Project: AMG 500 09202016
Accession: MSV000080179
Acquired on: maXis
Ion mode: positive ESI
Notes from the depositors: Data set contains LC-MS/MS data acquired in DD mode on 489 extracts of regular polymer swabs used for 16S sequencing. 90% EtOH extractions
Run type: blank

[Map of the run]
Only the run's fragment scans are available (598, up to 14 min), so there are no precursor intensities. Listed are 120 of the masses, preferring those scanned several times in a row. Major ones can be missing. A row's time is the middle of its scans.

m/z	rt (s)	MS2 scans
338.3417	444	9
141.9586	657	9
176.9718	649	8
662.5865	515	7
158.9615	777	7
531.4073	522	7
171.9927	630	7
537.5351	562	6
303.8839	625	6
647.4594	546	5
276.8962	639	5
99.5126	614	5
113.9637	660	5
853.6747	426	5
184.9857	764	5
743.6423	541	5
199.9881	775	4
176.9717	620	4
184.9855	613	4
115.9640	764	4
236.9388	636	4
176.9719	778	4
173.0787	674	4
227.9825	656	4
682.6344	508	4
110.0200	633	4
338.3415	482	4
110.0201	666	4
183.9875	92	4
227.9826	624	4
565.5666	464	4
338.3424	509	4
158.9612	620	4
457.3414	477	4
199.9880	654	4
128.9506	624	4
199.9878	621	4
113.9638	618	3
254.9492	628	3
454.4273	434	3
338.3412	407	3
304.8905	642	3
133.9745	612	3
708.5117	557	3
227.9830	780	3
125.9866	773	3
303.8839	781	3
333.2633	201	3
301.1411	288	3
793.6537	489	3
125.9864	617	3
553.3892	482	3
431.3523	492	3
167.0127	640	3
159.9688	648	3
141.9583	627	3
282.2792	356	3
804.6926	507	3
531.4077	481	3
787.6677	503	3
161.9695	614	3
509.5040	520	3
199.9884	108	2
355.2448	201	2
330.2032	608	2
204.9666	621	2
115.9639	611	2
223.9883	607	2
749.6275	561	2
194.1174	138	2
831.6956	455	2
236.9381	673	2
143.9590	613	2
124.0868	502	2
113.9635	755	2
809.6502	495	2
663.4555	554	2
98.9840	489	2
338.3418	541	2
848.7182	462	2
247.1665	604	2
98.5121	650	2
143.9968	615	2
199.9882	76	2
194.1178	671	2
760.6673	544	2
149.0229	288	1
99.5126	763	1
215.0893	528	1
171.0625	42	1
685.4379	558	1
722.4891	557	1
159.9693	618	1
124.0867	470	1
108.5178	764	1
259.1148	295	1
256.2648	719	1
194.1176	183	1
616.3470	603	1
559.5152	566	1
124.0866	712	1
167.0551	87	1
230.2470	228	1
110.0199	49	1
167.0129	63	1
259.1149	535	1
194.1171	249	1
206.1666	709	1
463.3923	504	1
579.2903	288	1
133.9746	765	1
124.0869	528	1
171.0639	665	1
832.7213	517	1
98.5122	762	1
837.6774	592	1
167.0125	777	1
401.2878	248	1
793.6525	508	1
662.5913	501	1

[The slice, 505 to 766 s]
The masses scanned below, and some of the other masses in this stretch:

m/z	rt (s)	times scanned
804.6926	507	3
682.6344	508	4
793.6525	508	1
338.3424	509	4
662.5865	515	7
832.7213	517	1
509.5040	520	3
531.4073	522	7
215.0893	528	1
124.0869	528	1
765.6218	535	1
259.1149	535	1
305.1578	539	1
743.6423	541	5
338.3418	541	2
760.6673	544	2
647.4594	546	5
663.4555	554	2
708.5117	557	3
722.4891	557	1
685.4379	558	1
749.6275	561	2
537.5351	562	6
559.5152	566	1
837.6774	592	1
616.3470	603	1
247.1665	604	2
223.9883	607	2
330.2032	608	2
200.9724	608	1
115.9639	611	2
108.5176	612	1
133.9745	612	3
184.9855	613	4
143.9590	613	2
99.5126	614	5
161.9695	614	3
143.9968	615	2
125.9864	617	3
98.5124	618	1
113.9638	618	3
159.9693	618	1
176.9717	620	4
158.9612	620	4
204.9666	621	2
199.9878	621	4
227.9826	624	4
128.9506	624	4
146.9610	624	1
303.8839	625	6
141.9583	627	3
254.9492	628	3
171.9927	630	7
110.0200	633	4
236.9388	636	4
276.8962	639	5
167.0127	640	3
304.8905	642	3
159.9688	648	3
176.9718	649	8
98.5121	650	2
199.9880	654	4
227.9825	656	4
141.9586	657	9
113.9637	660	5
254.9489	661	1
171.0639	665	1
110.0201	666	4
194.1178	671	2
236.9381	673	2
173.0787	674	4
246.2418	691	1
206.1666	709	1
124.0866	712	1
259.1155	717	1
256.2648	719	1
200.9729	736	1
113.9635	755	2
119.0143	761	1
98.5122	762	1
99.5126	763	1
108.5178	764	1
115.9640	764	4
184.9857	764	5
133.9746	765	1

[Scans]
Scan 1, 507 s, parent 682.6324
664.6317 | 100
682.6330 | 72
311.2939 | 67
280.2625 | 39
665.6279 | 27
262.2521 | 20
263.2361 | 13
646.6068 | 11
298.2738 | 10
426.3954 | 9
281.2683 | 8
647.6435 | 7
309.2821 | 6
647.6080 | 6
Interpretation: Tentative composition C42H84NO5+. Confidence 0.84. Likely class: Sphingolipids.
Assigned peaks: 682.6330 C42H84NO5+ precursor | 426.3954 C26H52NO3+ | 311.2939 C20H39O2+ | 298.2738 C18H36NO2+ | 280.2625 C18H34NO+ | 263.2361 C18H31O+ | 262.2521 C18H32N+

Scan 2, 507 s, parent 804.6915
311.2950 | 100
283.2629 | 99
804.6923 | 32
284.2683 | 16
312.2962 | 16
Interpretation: Likely CCCCCCCCCCCCCCCCCC(=O)OCCOCCOCCOCCOCCOCCOC(=O)CCCCCCCCCCCCCCC or a close isomer (C46H90O9, [M+NH4]+). Confidence 0.73.
Assigned peaks: 804.6923 C46H94NO9+ precursor | 311.2950 C20H39O2+ | 283.2629 C18H35O2+

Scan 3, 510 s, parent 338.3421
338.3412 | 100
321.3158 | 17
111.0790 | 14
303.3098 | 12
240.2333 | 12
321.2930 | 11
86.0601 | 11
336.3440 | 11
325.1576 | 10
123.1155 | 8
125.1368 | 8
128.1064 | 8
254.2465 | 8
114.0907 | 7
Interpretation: Tentative composition C22H44NO+.

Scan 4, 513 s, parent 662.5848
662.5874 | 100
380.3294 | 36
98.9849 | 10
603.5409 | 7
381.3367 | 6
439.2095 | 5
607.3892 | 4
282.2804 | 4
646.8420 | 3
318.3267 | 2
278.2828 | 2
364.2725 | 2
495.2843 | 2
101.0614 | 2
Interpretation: Tentative composition C45H76NO2+. This scan alone may not settle the call. Confidence 0.79.
Assigned peaks: 662.5874 C45H76NO2+ precursor | 381.3367 C27H43N+• | 380.3294 C27H42N+ | 282.2804 C18H36NO+ | 278.2828 C19H36N+

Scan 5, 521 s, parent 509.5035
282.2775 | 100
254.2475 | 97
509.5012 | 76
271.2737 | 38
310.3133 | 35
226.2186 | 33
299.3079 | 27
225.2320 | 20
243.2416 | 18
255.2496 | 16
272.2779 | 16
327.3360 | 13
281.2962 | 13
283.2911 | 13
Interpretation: C32H65N2O2+; most likely C32H64N2O2 as [M+H]+. No structure assigned. Confidence 0.90.
Assigned peaks: 509.5012 C32H65N2O2+ precursor | 327.3360 C20H43N2O+ | 282.2775 C18H36NO+ | 281.2962 C18H37N2+ | 271.2737 C16H35N2O+ | 254.2475 C16H32NO+ | 243.2416 C14H31N2O+ | 225.2320 C14H29N2+
Structure candidates for C32H64N2O2 [M+H]+, most likely first: N-[2-(tetradecanoylamino)ethyl]hexadecanamide, CCCCCCCCCCCCCCCC(=O)NCCNC(=O)CCCCCCCCCCCCC (0.50) | something else (0.50)

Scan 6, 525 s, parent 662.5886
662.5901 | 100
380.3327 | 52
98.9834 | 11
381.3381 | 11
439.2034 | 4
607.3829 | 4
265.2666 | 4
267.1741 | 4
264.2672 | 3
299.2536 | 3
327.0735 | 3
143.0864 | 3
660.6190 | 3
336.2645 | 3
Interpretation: Tentative composition C45H76NO2+. This scan alone may not settle the call. Confidence 0.81.
Assigned peaks: 662.5901 C45H76NO2+ precursor | 380.3327 C27H42N+ | 267.1741 C19H23O+ | 264.2672 C18H34N+

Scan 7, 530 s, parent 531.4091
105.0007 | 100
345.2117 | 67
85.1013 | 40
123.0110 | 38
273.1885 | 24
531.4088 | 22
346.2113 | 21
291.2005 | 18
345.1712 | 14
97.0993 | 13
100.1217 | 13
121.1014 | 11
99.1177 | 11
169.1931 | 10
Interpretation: C30H59O5S+; most likely C30H58O5S as [M+H]+. No structure assigned. This scan alone may not settle the call. Confidence 0.83.
Assigned peaks: 531.4088 C30H59O5S+ precursor | 273.1885 C15H29O2S+ | 123.0110 C3H7O3S+ | 121.1014 C9H13+ | 105.0007 C3H5O2S+ | 99.1177 C7H15+ | 85.1013 C6H13+
Structure candidates for C30H58O5S [M+H]+, most likely first: Didodecyl 3,3'-sulphinylbispropionate, CCCCCCCCCCCCOC(=O)CC[S+]([O-])CCC(=O)OCCCCCCCCCCCC (0.19) | CCCCCCCCCCCCOC(=O)CCSCCC(=O)OCCCCCCC(O)CCCCC (0.10) | something else (0.71)

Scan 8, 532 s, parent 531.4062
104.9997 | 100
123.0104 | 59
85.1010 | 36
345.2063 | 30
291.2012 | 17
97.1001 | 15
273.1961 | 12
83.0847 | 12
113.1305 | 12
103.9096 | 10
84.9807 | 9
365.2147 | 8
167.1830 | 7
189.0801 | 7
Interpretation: Likely CCCCCCCCCCCCOC(=O)CCSCCC(=O)OCCCCCCC(O)CCCCC or a close isomer (C30H58O5S, [M+H]+). Confidence 0.75.
Assigned peaks: 123.0104 C3H7O3S+ | 104.9997 C3H5O2S+ | 97.1001 C7H13+ | 85.1010 C6H13+ | 83.0847 C6H11+
Structure candidates for C30H58O5S [M+H]+, most likely first: CCCCCCCCCCCCOC(=O)CCSCCC(=O)OCCCCCCC(O)CCCCC (0.21) | Didodecyl 3,3'-sulphinylbispropionate, CCCCCCCCCCCCOC(=O)CC[S+]([O-])CCC(=O)OCCCCCCCCCCCC (0.16) | CCCCCCCCCCCCOC(=O)CCSCC(O)C(=O)OCCCCCCCCCCCC (0.05) | something else (0.58)

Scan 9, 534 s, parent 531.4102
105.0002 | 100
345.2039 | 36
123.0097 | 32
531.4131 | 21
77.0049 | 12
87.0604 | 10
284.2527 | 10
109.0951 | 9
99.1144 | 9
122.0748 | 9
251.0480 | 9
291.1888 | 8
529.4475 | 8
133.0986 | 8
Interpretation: C30H59O5S+; most likely C30H58O5S as [M+H]+. No structure assigned. Confidence 0.81.
Assigned peaks: 531.4131 C30H59O5S+ precursor | 105.0002 C3H5O2S+ | 77.0049 C2H5OS+
Structure candidates for C30H58O5S [M+H]+, most likely first: Didodecyl 3,3'-sulphinylbispropionate, CCCCCCCCCCCCOC(=O)CC[S+]([O-])CCC(=O)OCCCCCCCCCCCC (0.19) | CCCCCCCCCCCCOC(=O)CCSCC(O)C(=O)OCCCCCCCCCCCC (0.03) | something else (0.78)

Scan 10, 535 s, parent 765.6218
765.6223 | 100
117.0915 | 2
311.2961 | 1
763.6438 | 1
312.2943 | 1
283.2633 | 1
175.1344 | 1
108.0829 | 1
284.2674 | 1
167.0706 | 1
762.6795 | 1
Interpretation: Likely CCCCCCCCCCCCCCCCCC(=O)OCCOCCOCCOCCOCCOC(=O)CCCCCCCCCCCCCCC or a close isomer (C44H86O8, [M+Na]+). Another ion of the same compound would help confirm this. Confidence 0.72.
Assigned peaks: 765.6223 C44H86NaO8+ precursor | 311.2961 C20H39O2+ | 283.2633 C18H35O2+ | 167.0706 C9H11O3+ | 117.0915 C6H13O2+

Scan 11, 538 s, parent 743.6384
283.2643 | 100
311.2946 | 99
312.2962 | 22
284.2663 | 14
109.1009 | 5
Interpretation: Tentative composition C44H87O8+. Confidence 0.68.
Assigned peaks: 311.2946 C20H39O2+ | 283.2643 C18H35O2+ | 109.1009 C8H13+
Structure candidates for C44H86O8 [M+H]+, most likely first: CCCCCCCCCCCCCCCCCC(=O)OCCOCCOCCOCCOCCOC(=O)CCCCCCCCCCCCCCC (0.45) | something else (0.55)

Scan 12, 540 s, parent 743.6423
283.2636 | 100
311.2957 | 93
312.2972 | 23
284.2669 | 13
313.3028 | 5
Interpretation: Tentative composition C44H87O8+. Confidence 0.68.
Assigned peaks: 311.2957 C20H39O2+ | 283.2636 C18H35O2+
Structure candidates for C44H86O8 [M+H]+, most likely first: CCCCCCCCCCCCCCCCCC(=O)OCCOCCOCCOCCOCCOC(=O)CCCCCCCCCCCCCCC (0.45) | something else (0.55)

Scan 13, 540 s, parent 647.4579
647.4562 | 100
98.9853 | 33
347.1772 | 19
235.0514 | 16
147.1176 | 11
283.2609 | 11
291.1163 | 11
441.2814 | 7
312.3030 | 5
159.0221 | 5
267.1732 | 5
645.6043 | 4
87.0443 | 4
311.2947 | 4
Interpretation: Tentative composition C42H64O3P+. This scan alone may not settle the call.

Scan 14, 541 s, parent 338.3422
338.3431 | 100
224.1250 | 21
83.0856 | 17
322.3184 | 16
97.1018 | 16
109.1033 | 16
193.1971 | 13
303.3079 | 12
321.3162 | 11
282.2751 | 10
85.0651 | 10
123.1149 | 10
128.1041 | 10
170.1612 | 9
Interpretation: Tentative composition C22H44NO+.

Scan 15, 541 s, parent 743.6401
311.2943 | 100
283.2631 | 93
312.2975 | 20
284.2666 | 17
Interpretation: Tentative composition C44H87O8+. Confidence 0.68.
Assigned peaks: 311.2943 C20H39O2+ | 283.2631 C18H35O2+
Structure candidates for C44H86O8 [M+H]+, most likely first: CCCCCCCCCCCCCCCCCC(=O)OCCOCCOCCOCCOCCOC(=O)CCCCCCCCCCCCCCC (0.45) | something else (0.55)

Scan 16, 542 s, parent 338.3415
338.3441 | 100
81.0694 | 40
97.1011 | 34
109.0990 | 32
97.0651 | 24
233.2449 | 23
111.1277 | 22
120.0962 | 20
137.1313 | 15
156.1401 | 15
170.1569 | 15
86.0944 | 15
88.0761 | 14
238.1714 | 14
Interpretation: No formula scored well. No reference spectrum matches.

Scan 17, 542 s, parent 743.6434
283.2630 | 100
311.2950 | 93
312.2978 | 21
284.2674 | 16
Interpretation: Tentative composition C44H87O8+. Confidence 0.68.
Assigned peaks: 311.2950 C20H39O2+ | 283.2630 C18H35O2+
Structure candidates for C44H86O8 [M+H]+, most likely first: CCCCCCCCCCCCCCCCCC(=O)OCCOCCOCCOCCOCCOC(=O)CCCCCCCCCCCCCCC (0.45) | something else (0.55)

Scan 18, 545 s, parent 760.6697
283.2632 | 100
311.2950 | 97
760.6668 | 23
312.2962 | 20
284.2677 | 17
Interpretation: [M+NH4]+ of C44H86O8; a weak lead is CCCCCCCCCCCCCCCCCC(=O)OCCOCCOCCOCCOCCOC(=O)CCCCCCCCCCCCCCC or something close to it. Confidence 0.53.
Assigned peaks: 760.6668 C44H90NO8+ precursor | 311.2950 C20H39O2+ | 283.2632 C18H35O2+

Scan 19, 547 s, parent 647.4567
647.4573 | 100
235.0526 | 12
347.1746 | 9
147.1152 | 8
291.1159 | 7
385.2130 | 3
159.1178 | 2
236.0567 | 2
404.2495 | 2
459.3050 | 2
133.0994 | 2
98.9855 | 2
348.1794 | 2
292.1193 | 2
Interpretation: Ion formula C42H64O3P+; adduct and structure open. This scan alone may not settle the call.

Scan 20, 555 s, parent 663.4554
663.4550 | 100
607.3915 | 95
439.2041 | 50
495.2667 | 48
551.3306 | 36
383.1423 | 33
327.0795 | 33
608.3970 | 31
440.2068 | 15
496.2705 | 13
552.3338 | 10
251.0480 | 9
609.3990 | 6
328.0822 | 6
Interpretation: Neutral formula C42H63O4P ([M+H]+); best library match Tris(2,4-di-tert-butylphenyl)phosphate, SMILES CC(C)(C)c1ccc(OP(=O)(Oc2ccc(C(C)(C)C)cc2C(C)(C)C)Oc2ccc(C(C)(C)C)cc2C(C)(C)C)c(C(C)(C)C)c1.
Assigned peaks: 663.4550 C42H64O4P+ precursor | 607.3915 C38H56O4P+ loss of C4H8 | 551.3306 C34H48O4P+ | 495.2667 C30H40O4P+ | 439.2041 C26H32O4P+ | 383.1423 C22H24O4P+

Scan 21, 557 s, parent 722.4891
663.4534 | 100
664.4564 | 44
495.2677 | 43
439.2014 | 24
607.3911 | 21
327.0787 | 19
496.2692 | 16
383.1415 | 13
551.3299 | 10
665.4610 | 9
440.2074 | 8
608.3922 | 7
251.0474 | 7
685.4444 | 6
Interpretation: Tentative composition C44H69NO5P+. Confidence 0.58.
Assigned peaks: 663.4534 C42H64O4P+ loss of C2H5NO | 607.3911 C38H56O4P+ | 551.3299 C34H48O4P+ | 495.2677 C30H40O4P+ | 439.2014 C26H32O4P+

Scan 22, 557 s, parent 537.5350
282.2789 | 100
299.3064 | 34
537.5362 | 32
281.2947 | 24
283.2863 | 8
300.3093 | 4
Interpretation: [M+H]+ of C34H68N2O2; a weak lead is N-[2-(hexadecanoylamino)ethyl]hexadecanamide, CCCCCCCCCCCCCCCC(=O)NCCNC(=O)CCCCCCCCCCCCCCC or something close to it. Confidence 0.68.
Assigned peaks: 537.5362 C34H69N2O2+ precursor | 299.3064 C18H39N2O+ | 282.2789 C18H36NO+ | 281.2947 C18H37N2+

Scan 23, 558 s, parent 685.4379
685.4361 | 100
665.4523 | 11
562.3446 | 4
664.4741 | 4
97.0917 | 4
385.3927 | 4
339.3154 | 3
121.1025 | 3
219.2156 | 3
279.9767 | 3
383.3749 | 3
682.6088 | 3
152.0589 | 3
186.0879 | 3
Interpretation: Elutes with scan 20, and the two masses fit one molecule, C42H63O4P, as [M+H]+ there and [M+Na]+ here. So this ion is probably C42H63NaO4P+.

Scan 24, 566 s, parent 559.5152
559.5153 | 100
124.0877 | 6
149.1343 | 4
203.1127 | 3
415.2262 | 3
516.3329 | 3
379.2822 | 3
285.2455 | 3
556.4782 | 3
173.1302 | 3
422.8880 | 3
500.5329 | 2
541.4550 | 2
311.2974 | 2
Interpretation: Elutes with scan 22, and together they fit one molecule, C34H68N2O2, as [M+H]+ there and [M+Na]+ here. The ion is then C34H68N2NaO2+.

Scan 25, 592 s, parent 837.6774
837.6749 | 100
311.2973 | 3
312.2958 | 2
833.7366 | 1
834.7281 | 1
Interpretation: Tentative composition C48H94NaO9+. Another ion of the same compound would help confirm this.

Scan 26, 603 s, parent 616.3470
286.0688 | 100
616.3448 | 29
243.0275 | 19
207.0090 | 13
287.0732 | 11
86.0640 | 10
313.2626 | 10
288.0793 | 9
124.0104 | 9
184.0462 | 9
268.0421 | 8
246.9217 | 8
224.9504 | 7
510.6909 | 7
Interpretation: C27H55NO12P+; most likely C27H54NO12P as [M+H]+. No structure assigned. This scan alone may not settle the call. Confidence 0.71.
Assigned peaks: 616.3448 C27H55NO12P+ precursor | 268.0421 C4H15NO10P+ | 207.0090 C9H6NO3P+•

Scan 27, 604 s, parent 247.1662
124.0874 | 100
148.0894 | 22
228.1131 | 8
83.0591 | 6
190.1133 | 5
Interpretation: Ion formula C12H19N6+; adduct and structure open. This scan alone may not settle the call. Confidence 0.95.
Assigned peaks: 124.0874 C6H10N3+

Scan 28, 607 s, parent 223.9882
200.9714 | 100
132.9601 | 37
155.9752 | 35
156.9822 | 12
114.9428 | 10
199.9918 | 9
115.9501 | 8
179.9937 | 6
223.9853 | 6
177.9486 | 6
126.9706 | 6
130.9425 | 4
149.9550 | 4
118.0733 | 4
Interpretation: Likely inorganic or metal-containing ion. Confidence 0.80.

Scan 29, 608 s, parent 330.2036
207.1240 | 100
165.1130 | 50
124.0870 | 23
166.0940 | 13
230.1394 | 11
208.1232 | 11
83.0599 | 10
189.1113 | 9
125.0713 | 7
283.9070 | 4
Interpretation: No formula scored well. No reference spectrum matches.

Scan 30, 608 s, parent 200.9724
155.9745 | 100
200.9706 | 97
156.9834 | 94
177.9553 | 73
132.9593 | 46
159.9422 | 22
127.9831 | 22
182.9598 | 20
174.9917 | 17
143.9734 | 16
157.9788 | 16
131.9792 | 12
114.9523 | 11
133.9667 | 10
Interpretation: Likely inorganic or metal-containing ion. Confidence 0.80.

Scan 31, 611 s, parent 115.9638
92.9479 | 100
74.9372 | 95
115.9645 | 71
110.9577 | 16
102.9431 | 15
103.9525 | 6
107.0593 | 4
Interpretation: Likely inorganic or metal-containing ion. Confidence 0.80.

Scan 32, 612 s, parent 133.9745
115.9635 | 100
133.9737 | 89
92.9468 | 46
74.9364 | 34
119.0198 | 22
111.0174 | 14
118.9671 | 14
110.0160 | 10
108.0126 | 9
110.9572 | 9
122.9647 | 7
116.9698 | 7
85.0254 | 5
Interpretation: Likely inorganic or metal-containing ion. Confidence 0.80.

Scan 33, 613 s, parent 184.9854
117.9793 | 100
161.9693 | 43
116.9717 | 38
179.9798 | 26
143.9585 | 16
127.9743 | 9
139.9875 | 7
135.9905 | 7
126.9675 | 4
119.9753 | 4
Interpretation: Likely inorganic or metal-containing ion. Confidence 0.80.

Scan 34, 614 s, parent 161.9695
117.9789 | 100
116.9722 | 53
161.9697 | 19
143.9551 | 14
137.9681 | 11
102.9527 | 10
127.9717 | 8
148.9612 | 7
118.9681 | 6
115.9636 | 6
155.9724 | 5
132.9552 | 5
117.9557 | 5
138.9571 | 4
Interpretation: Likely inorganic or metal-containing ion. Confidence 0.80.

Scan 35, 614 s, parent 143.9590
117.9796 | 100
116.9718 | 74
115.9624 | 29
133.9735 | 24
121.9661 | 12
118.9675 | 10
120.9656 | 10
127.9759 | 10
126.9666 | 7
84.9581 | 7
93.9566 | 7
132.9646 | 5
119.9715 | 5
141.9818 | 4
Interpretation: Likely inorganic or metal-containing ion. Confidence 0.80.

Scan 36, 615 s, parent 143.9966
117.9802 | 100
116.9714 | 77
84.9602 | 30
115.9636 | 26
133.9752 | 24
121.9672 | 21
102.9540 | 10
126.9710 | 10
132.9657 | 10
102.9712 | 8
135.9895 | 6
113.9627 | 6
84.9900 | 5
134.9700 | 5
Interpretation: Likely inorganic or metal-containing ion. Confidence 0.80.

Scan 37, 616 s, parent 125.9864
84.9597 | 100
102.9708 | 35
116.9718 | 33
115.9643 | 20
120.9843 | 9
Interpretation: Likely inorganic or metal-containing ion. Confidence 0.80.

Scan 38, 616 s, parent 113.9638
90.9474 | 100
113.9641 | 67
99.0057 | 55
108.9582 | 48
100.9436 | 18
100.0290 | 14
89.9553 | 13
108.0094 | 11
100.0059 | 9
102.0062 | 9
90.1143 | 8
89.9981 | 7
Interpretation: Likely inorganic or metal-containing ion. Confidence 0.80.

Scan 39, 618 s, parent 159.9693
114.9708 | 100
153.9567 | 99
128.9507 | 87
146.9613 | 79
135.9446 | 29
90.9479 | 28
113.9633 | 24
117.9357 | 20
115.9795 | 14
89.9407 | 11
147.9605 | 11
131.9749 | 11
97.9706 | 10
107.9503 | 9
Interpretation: Likely inorganic or metal-containing ion. Confidence 0.80.

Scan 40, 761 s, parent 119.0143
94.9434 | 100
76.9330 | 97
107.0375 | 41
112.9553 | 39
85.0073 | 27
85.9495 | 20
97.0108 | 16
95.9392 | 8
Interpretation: Likely inorganic or metal-containing ion. This scan alone may not settle the call. Confidence 0.74.

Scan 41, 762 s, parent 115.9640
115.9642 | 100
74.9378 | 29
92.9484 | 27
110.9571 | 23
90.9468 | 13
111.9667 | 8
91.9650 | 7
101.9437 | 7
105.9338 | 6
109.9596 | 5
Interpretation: Likely nickel adduct ion: NiC2H4NO+. Confidence 0.61.

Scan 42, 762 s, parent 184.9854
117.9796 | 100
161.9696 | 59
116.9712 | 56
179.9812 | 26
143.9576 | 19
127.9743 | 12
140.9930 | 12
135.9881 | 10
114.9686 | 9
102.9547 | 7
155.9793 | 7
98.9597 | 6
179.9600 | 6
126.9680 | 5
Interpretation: Likely inorganic or metal-containing ion. Confidence 0.80.

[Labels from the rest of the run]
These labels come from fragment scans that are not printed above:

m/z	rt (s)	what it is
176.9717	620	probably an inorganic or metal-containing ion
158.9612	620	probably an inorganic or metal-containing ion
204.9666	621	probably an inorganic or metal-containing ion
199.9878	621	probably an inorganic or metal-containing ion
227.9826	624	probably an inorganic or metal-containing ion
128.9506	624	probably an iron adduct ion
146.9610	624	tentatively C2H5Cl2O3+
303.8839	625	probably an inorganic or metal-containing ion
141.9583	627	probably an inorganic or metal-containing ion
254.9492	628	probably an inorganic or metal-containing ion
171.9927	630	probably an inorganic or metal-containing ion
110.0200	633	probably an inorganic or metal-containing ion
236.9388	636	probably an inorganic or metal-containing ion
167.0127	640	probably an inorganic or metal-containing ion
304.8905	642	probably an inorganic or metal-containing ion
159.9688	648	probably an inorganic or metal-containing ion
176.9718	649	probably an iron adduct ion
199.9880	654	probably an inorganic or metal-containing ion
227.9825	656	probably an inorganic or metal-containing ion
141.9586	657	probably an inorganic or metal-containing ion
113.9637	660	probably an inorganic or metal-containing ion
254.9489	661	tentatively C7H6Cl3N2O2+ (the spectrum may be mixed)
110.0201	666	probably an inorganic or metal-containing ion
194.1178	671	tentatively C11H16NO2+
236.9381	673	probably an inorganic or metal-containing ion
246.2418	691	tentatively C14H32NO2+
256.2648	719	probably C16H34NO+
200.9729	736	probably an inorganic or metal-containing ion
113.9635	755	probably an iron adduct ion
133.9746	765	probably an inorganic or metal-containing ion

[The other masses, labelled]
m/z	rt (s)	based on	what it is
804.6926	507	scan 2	likely CCCCCCCCCCCCCCCCCC(=O)OCCOCCOCCOCCOCCOCCOC(=O)CCCCCCCCCCCCCCC or an isomer, C46H90O9 [M+NH4]+, usually a lab contaminant
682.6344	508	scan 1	tentatively C42H84NO5+
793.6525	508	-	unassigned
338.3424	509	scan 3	tentatively C22H44NO+
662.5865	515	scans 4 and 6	tentatively C45H76NO2+
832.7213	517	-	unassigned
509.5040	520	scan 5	probably C32H64N2O2 [M+H]+
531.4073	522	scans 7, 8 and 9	likely CCCCCCCCCCCCOC(=O)CCSCCC(=O)OCCCCCCC(O)CCCCC or an isomer, C30H58O5S [M+H]+, usually a lab contaminant
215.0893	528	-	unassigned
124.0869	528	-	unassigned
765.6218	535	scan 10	likely CCCCCCCCCCCCCCCCCC(=O)OCCOCCOCCOCCOCCOC(=O)CCCCCCCCCCCCCCC or an isomer, C44H86O8 [M+Na]+, usually a lab contaminant
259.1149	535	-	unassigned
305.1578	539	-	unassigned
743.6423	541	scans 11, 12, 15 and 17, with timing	probably [M+H]+ of the molecule that gives 760.6673 (C44H86O8), usually a lab contaminant
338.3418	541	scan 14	tentatively C22H44NO+
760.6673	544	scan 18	tentatively CCCCCCCCCCCCCCCCCC(=O)OCCOCCOCCOCCOCCOC(=O)CCCCCCCCCCCCCCC or an isomer, C44H86O8 [M+NH4]+, usually a lab contaminant
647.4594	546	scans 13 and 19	tentatively C42H64O3P+
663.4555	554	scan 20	putatively Tris(2,4-di-tert-butylphenyl)phosphate, C42H63O4P [M+H]+, usually a lab contaminant
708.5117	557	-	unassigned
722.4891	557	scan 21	tentatively C44H69NO5P+
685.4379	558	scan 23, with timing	probably [M+Na]+ of the molecule that gives 663.4555 (putatively Tris(2,4-di-tert-butylphenyl)phosphate), usually a lab contaminant
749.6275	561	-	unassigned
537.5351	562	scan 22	tentatively N-[2-(hexadecanoylamino)ethyl]hexadecanamide or an isomer, C34H68N2O2 [M+H]+, usually a lab contaminant
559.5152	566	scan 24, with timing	probably [M+Na]+ of the molecule that gives 537.5351 (tentatively N-[2-(hexadecanoylamino)ethyl]hexadecanamide or an isomer), usually a lab contaminant
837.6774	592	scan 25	tentatively C48H94NaO9+
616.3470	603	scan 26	probably C27H54NO12P [M+H]+
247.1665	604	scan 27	probably C12H19N6+
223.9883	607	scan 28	probably an inorganic or metal-containing ion
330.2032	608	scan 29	unassigned
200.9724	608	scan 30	probably an inorganic or metal-containing ion
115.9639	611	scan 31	probably an inorganic or metal-containing ion
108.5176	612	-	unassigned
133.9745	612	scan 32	probably an inorganic or metal-containing ion
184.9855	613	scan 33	probably an inorganic or metal-containing ion
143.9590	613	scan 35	probably an inorganic or metal-containing ion
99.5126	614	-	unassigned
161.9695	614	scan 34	probably an inorganic or metal-containing ion
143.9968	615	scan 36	probably an inorganic or metal-containing ion
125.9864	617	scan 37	probably an inorganic or metal-containing ion
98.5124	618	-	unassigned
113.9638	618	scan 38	probably an inorganic or metal-containing ion
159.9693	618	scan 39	probably an inorganic or metal-containing ion
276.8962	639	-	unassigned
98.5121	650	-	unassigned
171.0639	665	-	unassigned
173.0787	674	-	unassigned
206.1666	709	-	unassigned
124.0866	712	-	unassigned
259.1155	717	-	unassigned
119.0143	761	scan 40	probably an inorganic or metal-containing ion
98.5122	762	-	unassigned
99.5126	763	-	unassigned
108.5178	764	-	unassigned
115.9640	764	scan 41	probably a nickel adduct ion
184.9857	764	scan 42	probably an inorganic or metal-containing ion

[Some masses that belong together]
- At 544 s, 2 masses probably come from one molecule, tentatively CCCCCCCCCCCCCCCCCC(=O)OCCOCCOCCOCCOCCOC(=O)CCCCCCCCCCCCCCC or an isomer (C44H86O8), usually a lab contaminant: 760.6673 [M+NH4]+ and 743.6423 [M+H]+.
- At 554 s, 2 masses probably come from one molecule, putatively Tris(2,4-di-tert-butylphenyl)phosphate (C42H63O4P), usually a lab contaminant: 663.4555 [M+H]+ and 685.4379 [M+Na]+.
- At 562 s, 2 masses probably come from one molecule, tentatively N-[2-(hexadecanoylamino)ethyl]hexadecanamide or an isomer (C34H68N2O2), usually a lab contaminant: 537.5351 [M+H]+ and 559.5152 [M+Na]+.